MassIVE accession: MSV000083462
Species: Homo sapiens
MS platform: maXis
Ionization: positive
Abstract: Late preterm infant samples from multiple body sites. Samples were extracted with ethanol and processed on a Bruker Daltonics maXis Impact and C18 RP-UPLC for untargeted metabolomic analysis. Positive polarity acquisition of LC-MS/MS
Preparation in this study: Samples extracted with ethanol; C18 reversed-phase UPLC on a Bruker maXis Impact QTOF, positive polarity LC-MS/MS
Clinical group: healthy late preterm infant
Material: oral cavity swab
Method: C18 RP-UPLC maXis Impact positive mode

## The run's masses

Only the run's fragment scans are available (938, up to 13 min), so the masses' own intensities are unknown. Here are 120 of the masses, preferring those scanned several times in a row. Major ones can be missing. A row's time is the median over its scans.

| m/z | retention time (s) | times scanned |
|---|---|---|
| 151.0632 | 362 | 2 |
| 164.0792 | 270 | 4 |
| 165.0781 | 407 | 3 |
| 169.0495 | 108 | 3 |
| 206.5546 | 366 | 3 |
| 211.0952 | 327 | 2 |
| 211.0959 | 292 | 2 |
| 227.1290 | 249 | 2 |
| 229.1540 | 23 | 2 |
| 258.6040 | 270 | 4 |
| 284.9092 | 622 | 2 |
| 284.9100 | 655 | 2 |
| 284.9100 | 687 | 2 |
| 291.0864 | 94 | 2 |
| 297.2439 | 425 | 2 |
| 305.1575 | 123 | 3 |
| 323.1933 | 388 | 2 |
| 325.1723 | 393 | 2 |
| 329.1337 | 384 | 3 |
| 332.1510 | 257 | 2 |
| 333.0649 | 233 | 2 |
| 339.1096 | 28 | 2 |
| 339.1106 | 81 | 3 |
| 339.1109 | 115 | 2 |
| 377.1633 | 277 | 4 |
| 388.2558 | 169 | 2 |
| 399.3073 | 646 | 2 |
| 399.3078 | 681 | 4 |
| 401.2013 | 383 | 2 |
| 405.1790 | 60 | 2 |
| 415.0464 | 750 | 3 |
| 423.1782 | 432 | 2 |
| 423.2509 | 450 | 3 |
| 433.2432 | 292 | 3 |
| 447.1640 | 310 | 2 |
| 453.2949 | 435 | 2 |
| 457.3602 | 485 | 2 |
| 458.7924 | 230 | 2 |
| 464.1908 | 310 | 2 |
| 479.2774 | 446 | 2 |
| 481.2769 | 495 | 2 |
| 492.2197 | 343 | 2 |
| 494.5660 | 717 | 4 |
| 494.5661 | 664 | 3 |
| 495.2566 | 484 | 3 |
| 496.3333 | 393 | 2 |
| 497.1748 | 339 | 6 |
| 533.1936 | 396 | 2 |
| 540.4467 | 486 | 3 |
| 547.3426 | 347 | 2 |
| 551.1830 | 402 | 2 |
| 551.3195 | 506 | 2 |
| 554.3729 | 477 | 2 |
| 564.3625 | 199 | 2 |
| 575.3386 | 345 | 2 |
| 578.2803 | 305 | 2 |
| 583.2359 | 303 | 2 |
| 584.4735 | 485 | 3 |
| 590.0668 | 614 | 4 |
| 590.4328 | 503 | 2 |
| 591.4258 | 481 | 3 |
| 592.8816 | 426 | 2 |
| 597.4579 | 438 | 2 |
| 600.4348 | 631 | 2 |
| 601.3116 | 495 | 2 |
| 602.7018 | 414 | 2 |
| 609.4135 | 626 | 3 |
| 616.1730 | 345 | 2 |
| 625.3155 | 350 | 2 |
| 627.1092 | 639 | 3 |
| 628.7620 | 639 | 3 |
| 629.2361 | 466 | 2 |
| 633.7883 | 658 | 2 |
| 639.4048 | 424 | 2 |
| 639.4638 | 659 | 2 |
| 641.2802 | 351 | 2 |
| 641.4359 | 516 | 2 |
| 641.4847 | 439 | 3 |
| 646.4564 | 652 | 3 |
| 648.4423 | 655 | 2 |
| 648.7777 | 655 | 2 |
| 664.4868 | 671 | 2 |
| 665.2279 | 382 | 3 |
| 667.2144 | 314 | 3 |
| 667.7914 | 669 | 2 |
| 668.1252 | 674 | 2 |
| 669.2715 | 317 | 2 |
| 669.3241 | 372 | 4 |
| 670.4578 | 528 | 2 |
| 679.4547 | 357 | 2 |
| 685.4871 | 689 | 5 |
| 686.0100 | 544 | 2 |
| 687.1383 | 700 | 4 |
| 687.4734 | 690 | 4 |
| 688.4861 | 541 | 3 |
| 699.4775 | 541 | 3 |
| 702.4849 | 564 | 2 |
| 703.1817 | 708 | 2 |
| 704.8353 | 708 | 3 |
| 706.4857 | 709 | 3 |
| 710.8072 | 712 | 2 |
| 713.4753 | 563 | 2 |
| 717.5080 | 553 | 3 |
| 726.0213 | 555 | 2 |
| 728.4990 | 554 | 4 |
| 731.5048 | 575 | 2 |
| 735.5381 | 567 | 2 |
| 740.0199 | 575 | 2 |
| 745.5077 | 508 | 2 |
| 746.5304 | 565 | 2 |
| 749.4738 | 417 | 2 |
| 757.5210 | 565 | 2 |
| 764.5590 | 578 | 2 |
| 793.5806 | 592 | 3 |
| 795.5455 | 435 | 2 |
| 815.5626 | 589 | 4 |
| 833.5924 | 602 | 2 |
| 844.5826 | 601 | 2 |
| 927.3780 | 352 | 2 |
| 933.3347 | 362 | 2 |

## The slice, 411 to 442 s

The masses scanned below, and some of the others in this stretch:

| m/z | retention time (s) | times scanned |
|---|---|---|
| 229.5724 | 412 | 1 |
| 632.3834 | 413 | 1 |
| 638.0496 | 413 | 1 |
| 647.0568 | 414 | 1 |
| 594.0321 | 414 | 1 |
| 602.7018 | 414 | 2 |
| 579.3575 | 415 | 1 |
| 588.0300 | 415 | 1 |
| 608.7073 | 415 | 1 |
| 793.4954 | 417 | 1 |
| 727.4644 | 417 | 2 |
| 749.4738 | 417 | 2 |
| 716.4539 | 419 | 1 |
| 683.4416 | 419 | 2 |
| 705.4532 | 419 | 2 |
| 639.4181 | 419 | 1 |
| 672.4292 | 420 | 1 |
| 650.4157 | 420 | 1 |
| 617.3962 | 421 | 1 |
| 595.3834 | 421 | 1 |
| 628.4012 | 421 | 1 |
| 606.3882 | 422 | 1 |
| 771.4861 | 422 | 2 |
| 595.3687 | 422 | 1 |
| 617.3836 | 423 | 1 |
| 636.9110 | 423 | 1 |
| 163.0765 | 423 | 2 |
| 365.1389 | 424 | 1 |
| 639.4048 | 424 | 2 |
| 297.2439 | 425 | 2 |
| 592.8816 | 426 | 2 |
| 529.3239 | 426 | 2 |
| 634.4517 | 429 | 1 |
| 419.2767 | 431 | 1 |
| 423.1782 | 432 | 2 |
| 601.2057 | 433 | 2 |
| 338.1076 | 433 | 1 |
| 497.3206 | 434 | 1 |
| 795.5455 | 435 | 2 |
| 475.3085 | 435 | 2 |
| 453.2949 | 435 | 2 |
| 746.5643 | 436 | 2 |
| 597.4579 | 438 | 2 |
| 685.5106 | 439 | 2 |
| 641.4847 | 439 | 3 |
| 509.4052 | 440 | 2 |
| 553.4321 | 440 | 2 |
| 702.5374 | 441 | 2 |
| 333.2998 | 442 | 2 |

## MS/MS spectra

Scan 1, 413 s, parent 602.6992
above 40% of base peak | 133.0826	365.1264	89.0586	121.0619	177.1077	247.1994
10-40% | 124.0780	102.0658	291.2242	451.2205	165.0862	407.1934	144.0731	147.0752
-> Low-mass fragments fit 147.0752 C5H11N2O3+, 89.0586 C4H9O2+. Possible markers: 89.0586 (polyethylene glycol unit). No formula scored well. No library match.

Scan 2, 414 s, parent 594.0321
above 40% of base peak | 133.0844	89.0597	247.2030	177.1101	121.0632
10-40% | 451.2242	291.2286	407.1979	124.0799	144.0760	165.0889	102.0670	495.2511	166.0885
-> Low-mass fragments fit 89.0597 C4H9O2+. Possible markers: 89.0597 (polyethylene glycol unit). No formula scored well. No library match.

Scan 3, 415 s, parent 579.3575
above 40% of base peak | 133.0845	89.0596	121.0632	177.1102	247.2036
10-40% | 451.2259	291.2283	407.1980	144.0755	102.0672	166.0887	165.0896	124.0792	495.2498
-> Low-mass fragments fit 144.0755 C5H10N3O2+, 89.0596 C4H9O2+. Possible markers: 89.0596 (polyethylene glycol unit). No formula scored well. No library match.

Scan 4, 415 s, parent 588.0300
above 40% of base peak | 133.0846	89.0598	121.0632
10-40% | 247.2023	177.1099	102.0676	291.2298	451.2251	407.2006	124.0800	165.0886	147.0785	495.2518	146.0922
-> Low-mass fragments fit 89.0598 C4H9O2+. Possible markers: 89.0598 (polyethylene glycol unit). No formula scored well. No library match.

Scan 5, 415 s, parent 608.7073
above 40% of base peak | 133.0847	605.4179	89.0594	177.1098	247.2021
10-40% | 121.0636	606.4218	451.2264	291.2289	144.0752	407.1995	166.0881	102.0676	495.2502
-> Low-mass fragments fit 144.0752 C5H10N3O2+, 89.0594 C4H9O2+. Possible markers: 89.0594 (polyethylene glycol unit). No formula scored well. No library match.

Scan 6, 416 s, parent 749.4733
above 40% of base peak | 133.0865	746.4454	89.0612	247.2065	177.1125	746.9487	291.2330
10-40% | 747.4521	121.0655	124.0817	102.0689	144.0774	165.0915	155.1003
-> Low-mass fragments fit 89.0612 C4H9O2+. Possible markers: 89.0612 (polyethylene glycol unit). No formula scored well. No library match.

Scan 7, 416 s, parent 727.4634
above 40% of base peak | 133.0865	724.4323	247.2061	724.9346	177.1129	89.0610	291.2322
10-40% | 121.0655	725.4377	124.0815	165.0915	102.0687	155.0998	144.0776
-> Low-mass fragments fit 89.0610 C4H9O2+. Possible markers: 89.0610 (polyethylene glycol unit). No formula scored well. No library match.

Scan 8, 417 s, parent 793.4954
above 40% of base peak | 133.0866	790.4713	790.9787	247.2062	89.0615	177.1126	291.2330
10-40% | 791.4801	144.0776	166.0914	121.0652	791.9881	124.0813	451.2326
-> Low-mass fragments fit 89.0615 C4H9O2+. Possible markers: 89.0615 (polyethylene glycol unit). No formula scored well. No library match.

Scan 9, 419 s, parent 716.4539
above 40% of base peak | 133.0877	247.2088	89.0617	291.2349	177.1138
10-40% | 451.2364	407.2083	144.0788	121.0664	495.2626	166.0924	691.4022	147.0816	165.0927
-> Low-mass fragments fit 89.0617 C4H9O2+. Possible markers: 89.0617 (polyethylene glycol unit). No formula scored well. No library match.

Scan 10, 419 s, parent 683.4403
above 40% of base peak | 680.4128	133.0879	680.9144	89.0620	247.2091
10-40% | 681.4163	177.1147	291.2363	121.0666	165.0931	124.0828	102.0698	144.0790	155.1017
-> Tentative composition C35H64NaO11+. A better scan would help confirm this.

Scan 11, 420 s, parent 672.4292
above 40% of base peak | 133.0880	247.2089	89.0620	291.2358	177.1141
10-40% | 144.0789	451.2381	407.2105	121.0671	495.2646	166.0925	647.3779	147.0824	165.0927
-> No formula scored well. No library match.

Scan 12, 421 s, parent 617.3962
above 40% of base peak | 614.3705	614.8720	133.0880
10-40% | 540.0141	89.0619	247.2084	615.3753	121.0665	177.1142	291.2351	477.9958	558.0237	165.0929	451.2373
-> No formula scored well. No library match.

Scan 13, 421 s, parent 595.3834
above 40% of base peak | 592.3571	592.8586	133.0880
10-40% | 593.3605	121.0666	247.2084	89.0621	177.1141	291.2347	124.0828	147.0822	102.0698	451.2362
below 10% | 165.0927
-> Tentative composition C31H56NaO9+. A better scan would help confirm this.

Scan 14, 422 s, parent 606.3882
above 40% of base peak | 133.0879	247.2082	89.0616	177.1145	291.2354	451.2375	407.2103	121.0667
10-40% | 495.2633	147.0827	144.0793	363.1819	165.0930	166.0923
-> Low-mass fragments fit 89.0616 C4H9O2+. Possible markers: 89.0616 (polyethylene glycol unit). No formula scored well. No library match.

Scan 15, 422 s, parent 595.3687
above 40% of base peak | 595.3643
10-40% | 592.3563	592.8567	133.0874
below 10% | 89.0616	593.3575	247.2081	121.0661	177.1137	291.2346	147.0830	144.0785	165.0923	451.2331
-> Low-mass fragments fit 89.0616 C4H9O2+. Possible markers: 89.0616 (polyethylene glycol unit). No formula scored well. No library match.

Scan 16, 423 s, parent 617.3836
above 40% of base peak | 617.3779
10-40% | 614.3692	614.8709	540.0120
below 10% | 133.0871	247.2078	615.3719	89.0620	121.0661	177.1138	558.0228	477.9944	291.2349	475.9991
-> No formula scored well. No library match.

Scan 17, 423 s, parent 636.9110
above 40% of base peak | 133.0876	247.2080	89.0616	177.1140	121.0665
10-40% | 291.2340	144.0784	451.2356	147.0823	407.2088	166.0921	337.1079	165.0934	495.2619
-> Low-mass fragments fit 89.0616 C4H9O2+. Possible markers: 89.0616 (polyethylene glycol unit). No formula scored well. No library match.

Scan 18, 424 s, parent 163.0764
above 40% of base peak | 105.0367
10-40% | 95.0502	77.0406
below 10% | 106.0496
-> Ion formula C10H11O2+; adduct and structure open. A better scan would help confirm this. Much of the strong signal is not assigned to this ion.

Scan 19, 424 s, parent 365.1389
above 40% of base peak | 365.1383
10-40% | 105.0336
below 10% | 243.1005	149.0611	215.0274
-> Tentative composition C22H21O5+. (p = 0.51).
Peaks:
- 365.1383 C22H21O5+ precursor
- 243.1005 C15H15O3+
- 149.0611 C9H9O2+
- 105.0336 C7H5O+
Candidates for C22H20O5 [M+H]+, with the chance of each:
- ethyl 1,3-dibenzoyl-2-oxocyclopentane-1-carboxylate, CCOC(=O)C1(C(=O)c2ccccc2)CCC(C(=O)c2ccccc2)C1=O (15%)
- none of these (85%)

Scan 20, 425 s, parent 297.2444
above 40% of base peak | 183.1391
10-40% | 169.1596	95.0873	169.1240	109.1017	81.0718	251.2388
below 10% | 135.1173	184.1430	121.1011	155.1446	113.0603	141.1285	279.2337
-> Ion formula C18H33O3+; adduct and structure open. (p = 0.99).
Peaks:
- 279.2337 C18H31O2+
- 251.2388 C17H31O+
- 183.1391 C11H19O2+
- 169.1596 C11H21O+
- 169.1240 C10H17O2+
- 155.1446 C10H19O+
- 141.1285 C9H17O+
- 135.1173 C10H15+
- 121.1011 C9H13+
- 113.0603 C6H9O2+
- 109.1017 C8H13+
- 95.0873 C7H11+
- 81.0718 C6H9+

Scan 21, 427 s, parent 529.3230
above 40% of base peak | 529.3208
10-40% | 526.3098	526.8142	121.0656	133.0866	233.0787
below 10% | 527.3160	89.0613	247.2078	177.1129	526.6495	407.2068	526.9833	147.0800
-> Tentative composition C26H51NaO7P+. Another ion of the same compound would help confirm this. (p = 0.80).
Peaks:
- 247.2078 C17H27O+
- 121.0656 C8H9O+

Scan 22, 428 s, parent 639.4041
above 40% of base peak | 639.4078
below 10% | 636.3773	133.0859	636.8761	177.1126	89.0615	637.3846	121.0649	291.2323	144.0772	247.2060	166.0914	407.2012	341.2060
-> Tentative composition C33H60NaO10+. (p = 0.82).
Peaks:
- 639.4078 C33H60NaO10+ precursor
- 407.2012 C20H32NaO7+
- 177.1126 C8H17O4+
- 133.0859 C6H13O3+
- 121.0649 C8H9O+
- 89.0615 C4H9O2+

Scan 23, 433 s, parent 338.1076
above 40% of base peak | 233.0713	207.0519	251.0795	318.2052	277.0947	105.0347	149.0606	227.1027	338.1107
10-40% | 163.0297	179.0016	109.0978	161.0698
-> Tentative composition C18H18NaO5+. The selected precursor is its M+1 isotope peak.

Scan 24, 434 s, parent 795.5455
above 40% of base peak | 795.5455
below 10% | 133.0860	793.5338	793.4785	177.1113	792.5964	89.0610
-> Ion formula C39H80NaO14+; adduct and structure open. Another ion of the same compound would help confirm this.

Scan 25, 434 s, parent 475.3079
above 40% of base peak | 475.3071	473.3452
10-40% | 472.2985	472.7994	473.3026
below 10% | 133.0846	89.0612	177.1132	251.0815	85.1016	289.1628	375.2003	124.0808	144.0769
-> Low-mass fragments fit 89.0612 C4H9O2+, 85.1016 C6H13+. No formula scored well. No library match.

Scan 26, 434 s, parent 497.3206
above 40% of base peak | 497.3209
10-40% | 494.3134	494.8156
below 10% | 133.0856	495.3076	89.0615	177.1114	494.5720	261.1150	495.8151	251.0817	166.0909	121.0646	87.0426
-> Low-mass fragments fit 89.0615 C4H9O2+, 87.0426 C4H7O2+. Possible markers: 89.0615 (polyethylene glycol unit). No formula scored well. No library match.

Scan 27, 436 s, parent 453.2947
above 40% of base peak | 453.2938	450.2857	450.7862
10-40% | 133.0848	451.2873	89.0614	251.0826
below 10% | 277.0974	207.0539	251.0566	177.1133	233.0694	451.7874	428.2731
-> Tentative composition C27H42NaO4+. Another ion of the same compound would help confirm this. Much of the strong signal is not assigned to this ion.

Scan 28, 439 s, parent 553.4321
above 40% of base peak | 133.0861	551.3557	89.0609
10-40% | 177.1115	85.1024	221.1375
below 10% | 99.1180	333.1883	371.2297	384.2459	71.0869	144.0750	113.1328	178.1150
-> Likely formula C29H60O9 ([M+H]+, ion C29H61O9+). (p = 0.94). Class: Organooxygen compounds.
Peaks:
- 371.2297 C16H35O9+
- 221.1375 C10H21O5+
- 177.1115 C8H17O4+
- 133.0861 C6H13O3+
- 113.1328 C8H17+
- 99.1180 C7H15+
- 89.0609 C4H9O2+
- 85.1024 C6H13+
- 71.0869 C5H11+
Candidates for C29H60O9 [M+H]+, with the chance of each:
- CCCCCCCCCCCCCOCCOCCOCCOCCOCCOCCOCCOCCO (24%)
- none of these (76%)

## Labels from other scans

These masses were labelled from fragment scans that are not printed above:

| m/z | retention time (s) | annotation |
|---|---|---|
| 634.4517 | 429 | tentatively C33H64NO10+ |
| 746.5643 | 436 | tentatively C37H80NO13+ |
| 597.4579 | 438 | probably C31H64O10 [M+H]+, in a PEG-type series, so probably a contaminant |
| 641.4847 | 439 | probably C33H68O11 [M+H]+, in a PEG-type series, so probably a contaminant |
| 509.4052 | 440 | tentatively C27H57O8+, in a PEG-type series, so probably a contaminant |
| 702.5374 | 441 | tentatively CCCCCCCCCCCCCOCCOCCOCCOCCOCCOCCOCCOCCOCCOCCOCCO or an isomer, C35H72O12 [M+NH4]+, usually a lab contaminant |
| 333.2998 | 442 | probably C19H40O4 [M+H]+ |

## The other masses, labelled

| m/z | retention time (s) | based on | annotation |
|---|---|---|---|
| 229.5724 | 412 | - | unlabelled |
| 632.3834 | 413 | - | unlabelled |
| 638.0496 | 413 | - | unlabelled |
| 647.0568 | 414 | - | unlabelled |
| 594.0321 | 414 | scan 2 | unlabelled |
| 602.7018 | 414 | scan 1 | unlabelled |
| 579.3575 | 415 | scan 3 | unlabelled |
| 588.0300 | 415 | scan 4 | unlabelled |
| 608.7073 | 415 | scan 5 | unlabelled |
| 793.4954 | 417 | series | probably an ethoxylated polymer, in a series with steps of C2H4O |
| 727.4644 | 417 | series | probably an ethoxylated polymer, in a series with steps of C2H4O |
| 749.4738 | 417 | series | probably an ethoxylated polymer, in a series with steps of C2H4O |
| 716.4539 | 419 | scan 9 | unlabelled |
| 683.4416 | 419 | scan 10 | tentatively C35H64NaO11+, in a PEG-type series, so probably a contaminant |
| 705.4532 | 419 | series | probably an ethoxylated polymer, in a series with steps of C2H4O |
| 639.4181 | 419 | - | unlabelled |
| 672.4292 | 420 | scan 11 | unlabelled |
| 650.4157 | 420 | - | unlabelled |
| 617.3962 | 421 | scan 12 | unlabelled |
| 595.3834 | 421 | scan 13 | tentatively C31H56NaO9+ |
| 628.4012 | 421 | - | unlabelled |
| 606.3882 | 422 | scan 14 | unlabelled |
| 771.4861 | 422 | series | probably an ethoxylated polymer, in a series with steps of C2H4O |
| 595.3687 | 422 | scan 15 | unlabelled |
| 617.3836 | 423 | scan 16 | unlabelled |
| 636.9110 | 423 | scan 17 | unlabelled |
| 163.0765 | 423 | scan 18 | probably C10H11O2+ (the spectrum may be mixed) |
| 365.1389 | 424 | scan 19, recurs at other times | tentatively C22H21O5+ (perhaps background, or a peak's tail) |
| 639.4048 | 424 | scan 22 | tentatively C33H60NaO10+ |
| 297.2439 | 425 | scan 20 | C18H33O3+ |
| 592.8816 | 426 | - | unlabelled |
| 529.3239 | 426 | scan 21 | tentatively C26H51NaO7P+ |
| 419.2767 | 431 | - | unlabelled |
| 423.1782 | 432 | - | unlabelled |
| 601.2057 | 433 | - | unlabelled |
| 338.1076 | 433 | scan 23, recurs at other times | perhaps an isotope peak of C18H18NaO5+ (perhaps background, or a peak's tail) |
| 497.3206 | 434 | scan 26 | unlabelled |
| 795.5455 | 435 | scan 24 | probably C39H80NaO14+ |
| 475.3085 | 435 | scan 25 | unlabelled |
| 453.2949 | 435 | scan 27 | tentatively C27H42NaO4+ (the spectrum may be mixed) |
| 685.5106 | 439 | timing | probably [M+H]+ of the molecule that gives 702.5374 (C35H72O12), usually a lab contaminant |
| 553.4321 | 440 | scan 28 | probably C29H60O9 [M+H]+, in a PEG-type series, so probably a contaminant |

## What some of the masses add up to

- At 441 s, 2 masses probably come from one molecule, tentatively CCCCCCCCCCCCCOCCOCCOCCOCCOCCOCCOCCOCCOCCOCCOCCO or an isomer (C35H72O12), usually a lab contaminant: 702.5374 [M+NH4]+ and 685.5106 [M+H]+.